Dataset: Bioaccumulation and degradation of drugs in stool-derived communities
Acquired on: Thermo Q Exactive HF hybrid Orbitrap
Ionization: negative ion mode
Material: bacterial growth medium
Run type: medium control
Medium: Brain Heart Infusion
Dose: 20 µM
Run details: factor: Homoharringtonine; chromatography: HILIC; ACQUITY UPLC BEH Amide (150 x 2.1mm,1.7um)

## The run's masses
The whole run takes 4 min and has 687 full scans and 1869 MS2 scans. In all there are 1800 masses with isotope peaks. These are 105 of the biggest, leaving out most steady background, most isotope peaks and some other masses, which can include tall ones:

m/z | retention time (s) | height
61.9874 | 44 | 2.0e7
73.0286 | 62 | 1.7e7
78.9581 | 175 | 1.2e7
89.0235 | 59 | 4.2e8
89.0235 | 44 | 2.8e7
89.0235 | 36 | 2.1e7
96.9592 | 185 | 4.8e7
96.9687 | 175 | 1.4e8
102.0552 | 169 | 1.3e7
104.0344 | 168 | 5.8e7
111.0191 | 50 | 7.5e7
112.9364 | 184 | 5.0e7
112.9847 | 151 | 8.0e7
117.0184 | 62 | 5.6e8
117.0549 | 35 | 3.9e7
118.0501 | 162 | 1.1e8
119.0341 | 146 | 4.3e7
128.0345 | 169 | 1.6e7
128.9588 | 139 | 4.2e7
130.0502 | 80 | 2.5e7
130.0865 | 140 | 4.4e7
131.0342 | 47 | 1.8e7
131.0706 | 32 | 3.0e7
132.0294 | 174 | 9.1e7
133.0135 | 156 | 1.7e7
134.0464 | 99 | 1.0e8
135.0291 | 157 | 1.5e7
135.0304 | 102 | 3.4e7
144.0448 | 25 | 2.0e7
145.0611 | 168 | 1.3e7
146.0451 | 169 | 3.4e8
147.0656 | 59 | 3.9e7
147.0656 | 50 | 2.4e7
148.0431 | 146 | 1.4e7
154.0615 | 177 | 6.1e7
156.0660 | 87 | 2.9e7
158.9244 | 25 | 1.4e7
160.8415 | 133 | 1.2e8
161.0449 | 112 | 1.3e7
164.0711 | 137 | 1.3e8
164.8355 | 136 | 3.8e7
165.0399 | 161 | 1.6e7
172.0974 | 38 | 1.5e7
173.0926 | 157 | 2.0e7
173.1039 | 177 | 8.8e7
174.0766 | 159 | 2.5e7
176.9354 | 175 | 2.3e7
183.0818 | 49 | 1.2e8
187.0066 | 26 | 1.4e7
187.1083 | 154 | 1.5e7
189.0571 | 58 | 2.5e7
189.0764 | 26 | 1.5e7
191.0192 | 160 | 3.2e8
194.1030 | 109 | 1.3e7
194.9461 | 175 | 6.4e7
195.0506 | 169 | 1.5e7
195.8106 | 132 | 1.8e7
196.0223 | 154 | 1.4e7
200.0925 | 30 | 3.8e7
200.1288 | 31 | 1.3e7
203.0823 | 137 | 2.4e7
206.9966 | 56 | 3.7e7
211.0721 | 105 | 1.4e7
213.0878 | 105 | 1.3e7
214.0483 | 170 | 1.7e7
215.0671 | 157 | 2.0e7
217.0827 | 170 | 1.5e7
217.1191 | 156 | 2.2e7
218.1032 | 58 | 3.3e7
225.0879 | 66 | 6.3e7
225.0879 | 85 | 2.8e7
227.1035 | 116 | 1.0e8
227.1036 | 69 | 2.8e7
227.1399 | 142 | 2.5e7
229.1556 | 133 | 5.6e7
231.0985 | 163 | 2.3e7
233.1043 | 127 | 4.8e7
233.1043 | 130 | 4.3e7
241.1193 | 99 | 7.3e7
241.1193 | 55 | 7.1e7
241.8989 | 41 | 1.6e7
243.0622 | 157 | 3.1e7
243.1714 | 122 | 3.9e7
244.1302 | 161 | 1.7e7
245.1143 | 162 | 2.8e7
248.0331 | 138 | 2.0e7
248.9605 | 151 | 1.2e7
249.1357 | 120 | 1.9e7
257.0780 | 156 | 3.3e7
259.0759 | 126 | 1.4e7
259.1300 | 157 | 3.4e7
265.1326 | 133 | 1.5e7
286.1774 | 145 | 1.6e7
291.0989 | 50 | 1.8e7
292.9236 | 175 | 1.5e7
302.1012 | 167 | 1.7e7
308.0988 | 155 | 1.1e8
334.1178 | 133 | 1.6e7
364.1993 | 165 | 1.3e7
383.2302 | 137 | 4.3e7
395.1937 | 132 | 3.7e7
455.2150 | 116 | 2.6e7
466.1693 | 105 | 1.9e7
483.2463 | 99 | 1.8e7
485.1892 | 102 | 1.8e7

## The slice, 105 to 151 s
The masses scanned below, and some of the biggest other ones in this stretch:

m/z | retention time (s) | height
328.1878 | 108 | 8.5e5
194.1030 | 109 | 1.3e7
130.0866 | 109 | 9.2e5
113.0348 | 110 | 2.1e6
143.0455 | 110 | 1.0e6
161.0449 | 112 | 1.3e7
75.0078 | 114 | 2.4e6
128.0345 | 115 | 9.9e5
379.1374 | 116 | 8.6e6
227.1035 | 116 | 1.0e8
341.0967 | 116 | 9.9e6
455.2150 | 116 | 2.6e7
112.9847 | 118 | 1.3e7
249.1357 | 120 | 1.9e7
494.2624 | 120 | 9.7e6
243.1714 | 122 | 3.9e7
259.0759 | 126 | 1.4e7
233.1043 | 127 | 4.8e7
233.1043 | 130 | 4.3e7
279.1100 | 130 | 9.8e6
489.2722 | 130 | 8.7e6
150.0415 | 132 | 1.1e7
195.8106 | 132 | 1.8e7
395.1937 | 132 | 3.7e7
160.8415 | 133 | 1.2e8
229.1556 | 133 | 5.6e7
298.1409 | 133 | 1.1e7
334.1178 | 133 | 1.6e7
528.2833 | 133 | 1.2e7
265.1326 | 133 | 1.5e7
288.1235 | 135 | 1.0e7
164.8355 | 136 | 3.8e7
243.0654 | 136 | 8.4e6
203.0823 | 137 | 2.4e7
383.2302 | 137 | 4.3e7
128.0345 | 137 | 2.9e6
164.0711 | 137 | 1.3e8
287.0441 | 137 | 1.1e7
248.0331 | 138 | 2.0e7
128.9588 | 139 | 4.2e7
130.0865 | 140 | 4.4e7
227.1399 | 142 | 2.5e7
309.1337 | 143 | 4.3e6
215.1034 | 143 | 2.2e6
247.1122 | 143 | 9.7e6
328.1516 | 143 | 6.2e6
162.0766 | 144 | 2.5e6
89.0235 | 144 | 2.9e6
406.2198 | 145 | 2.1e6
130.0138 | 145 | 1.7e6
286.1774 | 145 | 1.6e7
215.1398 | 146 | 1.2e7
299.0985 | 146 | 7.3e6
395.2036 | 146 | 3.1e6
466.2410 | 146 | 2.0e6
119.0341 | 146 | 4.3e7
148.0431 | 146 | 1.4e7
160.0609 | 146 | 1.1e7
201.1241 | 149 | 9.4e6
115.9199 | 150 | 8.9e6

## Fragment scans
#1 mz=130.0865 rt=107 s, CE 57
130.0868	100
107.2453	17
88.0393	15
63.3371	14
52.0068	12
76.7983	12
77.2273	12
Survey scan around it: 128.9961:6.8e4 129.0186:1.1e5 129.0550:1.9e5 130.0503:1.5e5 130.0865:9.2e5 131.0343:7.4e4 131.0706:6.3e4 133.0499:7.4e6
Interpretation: Ion formula probably C6H12NO2-. A better scan would help confirm this.

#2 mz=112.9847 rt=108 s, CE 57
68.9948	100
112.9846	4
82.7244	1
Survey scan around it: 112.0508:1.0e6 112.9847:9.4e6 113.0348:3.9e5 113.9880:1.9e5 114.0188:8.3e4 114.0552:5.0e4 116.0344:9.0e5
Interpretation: [M-H]- of C2HF3O2, probably Trifluoroacetic acid, O=C(O)C(F)(F)F. Confidence 0.77. Likely class: Carboxylic acids and derivatives. A better scan would help confirm this.
Chance of each structure for C2HF3O2 [M-H]-:
- Trifluoroacetic acid, O=C(O)C(F)(F)F 77%
- none of these 23%
Peaks:
- 68.9948 = CF3- (CO2 lost)
- 112.9846 = C2F3O2- (precursor)

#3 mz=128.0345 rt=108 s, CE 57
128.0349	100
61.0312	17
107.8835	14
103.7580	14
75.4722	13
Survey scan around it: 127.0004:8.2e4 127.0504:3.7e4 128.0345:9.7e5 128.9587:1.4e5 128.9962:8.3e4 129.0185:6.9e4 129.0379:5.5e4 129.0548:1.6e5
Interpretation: Ion formula C5H6NO3-; adduct and structure open. A better scan would help confirm this.

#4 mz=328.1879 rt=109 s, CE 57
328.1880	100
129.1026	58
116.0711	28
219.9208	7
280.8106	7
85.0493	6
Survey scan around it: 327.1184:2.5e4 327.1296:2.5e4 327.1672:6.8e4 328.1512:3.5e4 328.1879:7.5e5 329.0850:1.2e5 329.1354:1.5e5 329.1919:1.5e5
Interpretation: Ion formula C15H26N3O5-; adduct and structure open. A better scan would help confirm this. Confidence 0.92.
Peaks:
- 116.0711 = C5H10NO2-
- 129.1026 = C6H13N2O-
- 328.1880 = C15H26N3O5- (precursor)

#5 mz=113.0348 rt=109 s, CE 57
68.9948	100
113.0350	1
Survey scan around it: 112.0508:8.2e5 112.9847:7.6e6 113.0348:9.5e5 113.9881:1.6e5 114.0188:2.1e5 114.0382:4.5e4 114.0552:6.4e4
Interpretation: Ion formula C4H5N2O2-; adduct and structure open. Possibly formed in the source. Much of the strong signal is not assigned to this ion. The spectrum may be mixed.

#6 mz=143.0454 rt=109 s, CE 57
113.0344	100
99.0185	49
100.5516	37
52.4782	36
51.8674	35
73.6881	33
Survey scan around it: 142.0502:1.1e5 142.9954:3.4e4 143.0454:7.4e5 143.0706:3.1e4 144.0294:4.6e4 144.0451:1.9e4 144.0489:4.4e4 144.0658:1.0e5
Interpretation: Ion formula probably C5H7N2O3-. Confidence 0.65.
Chance of each structure for C5H8N2O3 [M-H]-:
- 3-(hydroxymethyl)piperazine-2,5-dione, O=C1CNC(=O)C(CO)N1 13%
- 3-(2-hydroxyethyl)imidazolidine-2,4-dione, O=C1CNC(=O)N1CCO 5%
- none of these 82%
Peaks:
- 99.0185 = C3H3N2O2- (C2H4O lost)
- 113.0344 = C4H5N2O2- (CH2O lost)

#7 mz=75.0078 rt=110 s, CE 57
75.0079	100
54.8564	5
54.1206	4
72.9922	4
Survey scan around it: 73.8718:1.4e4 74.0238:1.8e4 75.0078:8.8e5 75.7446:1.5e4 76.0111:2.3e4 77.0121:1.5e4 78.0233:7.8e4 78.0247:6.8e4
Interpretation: Ion formula C2H3O3-; adduct and structure open. A better scan would help confirm this.

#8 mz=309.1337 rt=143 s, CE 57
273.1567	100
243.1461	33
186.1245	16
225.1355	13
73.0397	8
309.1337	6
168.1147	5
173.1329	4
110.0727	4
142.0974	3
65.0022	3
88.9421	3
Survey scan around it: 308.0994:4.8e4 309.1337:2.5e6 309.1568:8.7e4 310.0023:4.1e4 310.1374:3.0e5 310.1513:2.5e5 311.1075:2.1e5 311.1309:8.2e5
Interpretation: C11H22ClN4O4-; most likely C11H22N4O4 as [M+Cl]-. No structure assigned. Confidence 0.71.
Chance of each structure for C11H22N4O4 [M+Cl]-:
- CC(C)CC(NC(=O)C(N)CO)C(=O)NCC(N)=O 15%
- CCC(C)C(NC(=O)C(N)CO)C(=O)NCC(N)=O (in silico) 6%
- none of these 79%
Peaks:
- 73.0397 = C2H5N2O-
- 186.1245 = C8H16N3O2-
- 243.1461 = C10H19N4O3- (CH3ClO lost)
- 273.1567 = C11H21N4O4- (HCl lost)
- 309.1337 = C11H22ClN4O4- (precursor)

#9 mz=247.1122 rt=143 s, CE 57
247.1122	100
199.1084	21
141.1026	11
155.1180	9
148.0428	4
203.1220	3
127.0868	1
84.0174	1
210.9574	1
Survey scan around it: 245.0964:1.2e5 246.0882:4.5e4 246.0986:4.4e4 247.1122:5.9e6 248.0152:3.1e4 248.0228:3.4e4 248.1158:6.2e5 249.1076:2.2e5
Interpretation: Likely CSCCC(NC(=O)C(N)C(C)C)C(=O)O or a close isomer (C10H20N2O3S, [M-H]-). Confidence 0.84. Likely class: Carboxylic acids and derivatives.
Peaks:
- 127.0868 = C6H11N2O-
- 141.1026 = C7H13N2O-
- 148.0428 = C5H10NO2S- (C5H9NO lost)
- 155.1180 = C8H15N2O- (C2H4O2S lost)
- 199.1084 = C9H15N2O3- (CH4S lost)
- 203.1220 = C9H19N2OS- (CO2 lost)
- 247.1122 = C10H19N2O3S- (precursor)

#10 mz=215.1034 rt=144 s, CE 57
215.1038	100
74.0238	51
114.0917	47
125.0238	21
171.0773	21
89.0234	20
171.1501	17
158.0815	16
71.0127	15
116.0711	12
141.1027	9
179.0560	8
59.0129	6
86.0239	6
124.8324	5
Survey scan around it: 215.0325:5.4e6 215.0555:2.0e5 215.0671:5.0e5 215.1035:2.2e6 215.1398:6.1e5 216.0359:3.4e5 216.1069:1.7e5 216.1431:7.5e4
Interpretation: C9H15N2O4-; most likely C9H16N2O4 as [M-H]-. No structure assigned. Confidence 0.88. Likely class: Carboxylic acids and derivatives. The spectrum may be mixed.
Peaks:
- 59.0129 = C2H3O2-
- 71.0127 = C3H3O2-
- 74.0238 = C2H4NO2-
- 86.0239 = C3H4NO2-
- 89.0234 = C3H5O3-
- 114.0917 = C6H12NO-
- 116.0711 = C5H10NO2- (C4H5NO2 lost)
- 125.0238 = C6H5O3- (C3H10N2O lost)
- 141.1027 = C7H13N2O- (C2H2O3 lost)
- 158.0815 = C7H12NO3- (C2H3NO lost)
- 171.0773 = C7H11N2O3- (C2H4O lost)
- 215.1038 = C9H15N2O4- (precursor)

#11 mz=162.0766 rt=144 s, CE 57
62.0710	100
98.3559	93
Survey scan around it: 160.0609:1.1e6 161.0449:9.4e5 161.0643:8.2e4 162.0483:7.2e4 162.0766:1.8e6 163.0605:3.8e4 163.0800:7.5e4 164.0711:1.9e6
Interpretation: Ion formula probably C6H12NO4-. Another ion of the same compound would help confirm this. Much of the strong signal is not assigned to this ion.

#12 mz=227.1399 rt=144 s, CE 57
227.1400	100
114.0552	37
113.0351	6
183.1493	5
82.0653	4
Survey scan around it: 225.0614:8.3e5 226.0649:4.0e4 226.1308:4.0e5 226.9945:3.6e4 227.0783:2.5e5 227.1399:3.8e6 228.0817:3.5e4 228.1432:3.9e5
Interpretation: C11H19N2O3-; most likely C11H20N2O3 as [M-H]-. No structure assigned. Confidence 0.90. Likely class: Carboxylic acids and derivatives.
Chance of each structure for C11H20N2O3 [M-H]-:
- Leucylproline, CC(C)CC(N)C(=O)N1CCCC1C(=O)O 7%
- H-Ile-Pro-OH, CCC(C)C(N)C(=O)N1CCCC1C(=O)O 5%
- none of these 88%
Peaks:
- 82.0653 = C5H8N-
- 113.0351 = C4H5N2O2-
- 114.0552 = C5H8NO2-
- 183.1493 = C10H19N2O- (CO2 lost)
- 227.1400 = C11H19N2O3- (precursor)

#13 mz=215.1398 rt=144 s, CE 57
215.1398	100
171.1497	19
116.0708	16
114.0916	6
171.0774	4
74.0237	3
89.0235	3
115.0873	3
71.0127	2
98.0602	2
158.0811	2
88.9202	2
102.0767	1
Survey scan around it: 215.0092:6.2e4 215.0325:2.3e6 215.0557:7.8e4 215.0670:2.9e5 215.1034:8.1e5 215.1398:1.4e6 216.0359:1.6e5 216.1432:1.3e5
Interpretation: [M-H]- of C10H20N2O3; a weak lead is Valylvaline, CC(C)C(N)C(=O)NC(C(=O)O)C(C)C or something close to it. Confidence 0.54. Likely class: Carboxylic acids and derivatives. The spectrum may be mixed.
Peaks:
- 71.0127 = C3H3O2-
- 74.0237 = C2H4NO2-
- 89.0235 = C3H5O3-
- 98.0602 = C5H8NO-
- 114.0916 = C6H12NO-
- 115.0873 = C5H11N2O-
- 116.0708 = C5H10NO2- (C5H9NO lost)
- 158.0811 = C7H12NO3- (C3H7N lost)
- 171.0774 = C7H11N2O3- (C3H8 lost)
- 171.1497 = C9H19N2O- (CO2 lost)
- 215.1398 = C10H19N2O3- (precursor)

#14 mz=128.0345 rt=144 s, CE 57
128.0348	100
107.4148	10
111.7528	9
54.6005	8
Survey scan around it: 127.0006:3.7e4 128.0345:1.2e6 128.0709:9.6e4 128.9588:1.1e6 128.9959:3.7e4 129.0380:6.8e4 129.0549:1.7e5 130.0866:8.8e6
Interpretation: Ion formula probably C5H6NO3-. A better scan would help confirm this.

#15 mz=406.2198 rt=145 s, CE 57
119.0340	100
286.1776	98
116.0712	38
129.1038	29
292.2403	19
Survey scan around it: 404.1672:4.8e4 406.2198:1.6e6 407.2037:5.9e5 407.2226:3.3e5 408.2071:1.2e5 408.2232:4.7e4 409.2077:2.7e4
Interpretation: Ion formula probably C15H37NO9P-. A better scan would help confirm this. Confidence 0.79.
Peaks:
- 116.0712 = C5H10NO2-
- 119.0340 = C4H7O4-
- 286.1776 = C11H29NO5P-

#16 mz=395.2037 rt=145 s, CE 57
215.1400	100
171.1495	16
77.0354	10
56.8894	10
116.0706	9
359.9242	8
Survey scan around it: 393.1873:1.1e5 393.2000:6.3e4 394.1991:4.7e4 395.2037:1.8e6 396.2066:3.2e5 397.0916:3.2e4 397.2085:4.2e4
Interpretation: Ranked ion formulas (unconfirmed): C16H31N2O9- 0.20. Mass differences fit C6H12O6 to 215.1400.

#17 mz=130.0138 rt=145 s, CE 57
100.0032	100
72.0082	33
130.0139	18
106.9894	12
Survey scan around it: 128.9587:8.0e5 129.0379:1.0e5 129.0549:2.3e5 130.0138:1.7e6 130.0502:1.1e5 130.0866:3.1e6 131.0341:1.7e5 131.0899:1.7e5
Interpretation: C4H4NO4-; most likely C4H5NO4 as [M-H]-. No structure assigned. Confidence 0.84. The spectrum may be mixed.
Peaks:
- 72.0082 = C2H2NO2- (C2H2O2 lost)
- 100.0032 = C3H2NO3- (CH2O lost)
- 130.0139 = C4H4NO4- (precursor)

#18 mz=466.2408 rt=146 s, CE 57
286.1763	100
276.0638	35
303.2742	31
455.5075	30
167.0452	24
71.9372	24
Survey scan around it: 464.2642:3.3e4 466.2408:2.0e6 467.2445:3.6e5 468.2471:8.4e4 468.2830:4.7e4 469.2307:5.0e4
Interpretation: Ion formula probably C17H41NO11P-. Another ion of the same compound would help confirm this. Confidence 0.77.
Peaks:
- 167.0452 = C5H12O4P-
- 286.1763 = C11H29NO5P-

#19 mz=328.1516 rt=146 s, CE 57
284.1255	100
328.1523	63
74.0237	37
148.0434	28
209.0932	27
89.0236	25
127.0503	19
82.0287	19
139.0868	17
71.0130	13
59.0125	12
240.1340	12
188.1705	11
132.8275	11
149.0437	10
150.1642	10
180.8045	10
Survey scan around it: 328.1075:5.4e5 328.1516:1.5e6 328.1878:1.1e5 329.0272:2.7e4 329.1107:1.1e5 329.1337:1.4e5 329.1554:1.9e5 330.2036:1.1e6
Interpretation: Reads as metal adduct ion. Confidence 0.56.

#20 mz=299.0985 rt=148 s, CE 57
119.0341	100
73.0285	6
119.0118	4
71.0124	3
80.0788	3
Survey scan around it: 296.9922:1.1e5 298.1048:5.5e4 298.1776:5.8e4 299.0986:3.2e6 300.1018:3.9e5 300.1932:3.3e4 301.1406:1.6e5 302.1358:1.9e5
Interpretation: Ion formula probably C10H19O10-. Another ion of the same compound would help confirm this. Confidence 0.71.
Peaks:
- 73.0285 = C3H5O2-
- 119.0341 = C4H7O4-

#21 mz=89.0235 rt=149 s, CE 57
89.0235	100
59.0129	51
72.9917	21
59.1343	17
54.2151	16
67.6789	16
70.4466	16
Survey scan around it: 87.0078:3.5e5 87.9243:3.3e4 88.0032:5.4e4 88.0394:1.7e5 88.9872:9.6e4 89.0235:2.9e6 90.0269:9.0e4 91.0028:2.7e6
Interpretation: [M-H]- of C3H6O3; best candidate, uncertain: Glyceraldehyde, O=CC(O)CO. A better scan would help confirm this. Confidence 0.56.
Chance of each structure for C3H6O3 [M-H]-:
- Glyceraldehyde, O=CC(O)CO 56%
- 3-hydroxypropionic acid, O=C(O)CCO 3%
- none of these 41%
Peaks:
- 59.0129 = C2H3O2- (CH2O lost)
- 72.9917 = C2HO3- (CH4 lost)
- 89.0235 = C3H5O3- (precursor)

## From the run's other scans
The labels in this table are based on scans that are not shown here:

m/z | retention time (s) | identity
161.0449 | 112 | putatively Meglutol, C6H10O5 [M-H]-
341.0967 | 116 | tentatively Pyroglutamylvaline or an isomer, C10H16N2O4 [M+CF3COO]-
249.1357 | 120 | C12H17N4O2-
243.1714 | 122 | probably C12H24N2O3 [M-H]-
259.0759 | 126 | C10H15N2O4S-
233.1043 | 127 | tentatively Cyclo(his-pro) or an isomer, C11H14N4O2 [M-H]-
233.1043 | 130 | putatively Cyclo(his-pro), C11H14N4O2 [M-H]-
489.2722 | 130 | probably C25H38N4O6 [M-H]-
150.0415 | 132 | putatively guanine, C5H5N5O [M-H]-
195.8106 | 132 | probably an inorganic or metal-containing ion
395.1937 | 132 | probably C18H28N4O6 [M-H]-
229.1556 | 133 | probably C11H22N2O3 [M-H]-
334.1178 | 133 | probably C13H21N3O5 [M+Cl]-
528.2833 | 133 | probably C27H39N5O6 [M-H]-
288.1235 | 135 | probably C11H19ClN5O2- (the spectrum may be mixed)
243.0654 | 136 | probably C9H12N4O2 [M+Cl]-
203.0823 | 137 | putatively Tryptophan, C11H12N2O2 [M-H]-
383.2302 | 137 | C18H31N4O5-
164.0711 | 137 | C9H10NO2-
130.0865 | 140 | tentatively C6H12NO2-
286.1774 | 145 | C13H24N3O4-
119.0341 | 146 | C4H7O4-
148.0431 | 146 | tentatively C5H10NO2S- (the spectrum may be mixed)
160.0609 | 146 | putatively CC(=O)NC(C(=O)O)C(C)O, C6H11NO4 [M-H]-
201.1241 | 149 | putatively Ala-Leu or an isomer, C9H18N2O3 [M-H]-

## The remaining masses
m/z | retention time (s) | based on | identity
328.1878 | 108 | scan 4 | probably C15H26N3O5-
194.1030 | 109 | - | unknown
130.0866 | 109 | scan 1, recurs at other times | tentatively C6H12NO2- (perhaps background, or a peak's tail)
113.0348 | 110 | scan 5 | probably C4H5N2O2- (the spectrum may be mixed)
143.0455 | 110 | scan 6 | tentatively C5H7N2O3-
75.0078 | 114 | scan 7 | probably C2H3O3-
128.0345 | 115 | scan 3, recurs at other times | probably C5H6NO3- (perhaps background, or a peak's tail)
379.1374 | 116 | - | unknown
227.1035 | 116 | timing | probably [M-H]- of the molecule that gives 341.0967 (tentatively Pyroglutamylvaline or an isomer)
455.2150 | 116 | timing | probably [2M-H]- of the molecule that gives 341.0967 (tentatively Pyroglutamylvaline or an isomer)
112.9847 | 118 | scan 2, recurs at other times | likely Trifluoroacetic acid, C2HF3O2 [M-H]-, usually a lab contaminant (perhaps background, or a peak's tail)
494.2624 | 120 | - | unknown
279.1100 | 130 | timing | probably [M+HCOO]- of the molecule that gives 233.1043 (putatively Cyclo(his-pro))
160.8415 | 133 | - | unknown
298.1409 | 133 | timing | probably [M-H]- of the molecule that gives 334.1178 (C13H21N3O5)
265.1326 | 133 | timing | probably [M+Cl]- of the molecule that gives 229.1556 (C11H22N2O3)
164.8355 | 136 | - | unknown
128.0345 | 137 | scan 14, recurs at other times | tentatively C5H6NO3- (perhaps background, or a peak's tail)
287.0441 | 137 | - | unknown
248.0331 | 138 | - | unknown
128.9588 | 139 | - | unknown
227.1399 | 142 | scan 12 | probably C11H20N2O3 [M-H]-
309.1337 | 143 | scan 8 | probably C11H22N4O4 [M+Cl]-
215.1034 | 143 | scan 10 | probably C9H16N2O4 [M-H]- (the spectrum may be mixed)
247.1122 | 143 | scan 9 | likely CSCCC(NC(=O)C(N)C(C)C)C(=O)O or an isomer, C10H20N2O3S [M-H]-
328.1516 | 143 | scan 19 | probably a metal adduct ion
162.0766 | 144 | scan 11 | tentatively C6H12NO4- (the spectrum may be mixed)
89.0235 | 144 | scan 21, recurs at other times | tentatively Glyceraldehyde, C3H6O3 [M-H]- (perhaps background, or a peak's tail)
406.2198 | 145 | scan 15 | tentatively C15H37NO9P-
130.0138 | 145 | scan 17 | probably C4H5NO4 [M-H]- (the spectrum may be mixed)
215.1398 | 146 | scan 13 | tentatively Valylvaline or an isomer, C10H20N2O3 [M-H]- (the spectrum may be mixed)
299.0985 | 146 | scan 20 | tentatively C10H19O10-
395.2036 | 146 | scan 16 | unknown
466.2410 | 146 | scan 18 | tentatively C17H41NO11P-
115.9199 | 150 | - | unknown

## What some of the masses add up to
- At 116 s, 3 masses probably come from one molecule, tentatively Pyroglutamylvaline or an isomer (C10H16N2O4): 341.0967 [M+CF3COO]-, 227.1035 [M-H]- and 455.2150 [2M-H]-.
- At 130 s, 2 masses probably come from one molecule, putatively Cyclo(his-pro) (C11H14N4O2): 233.1043 [M-H]- and 279.1100 [M+HCOO]-.
- At 133 s, 2 masses probably come from one molecule, C11H22N2O3: 229.1556 [M-H]- and 265.1326 [M+Cl]-.
- At 133 s, 2 masses probably come from one molecule, C13H21N3O5: 334.1178 [M+Cl]- and 298.1409 [M-H]-.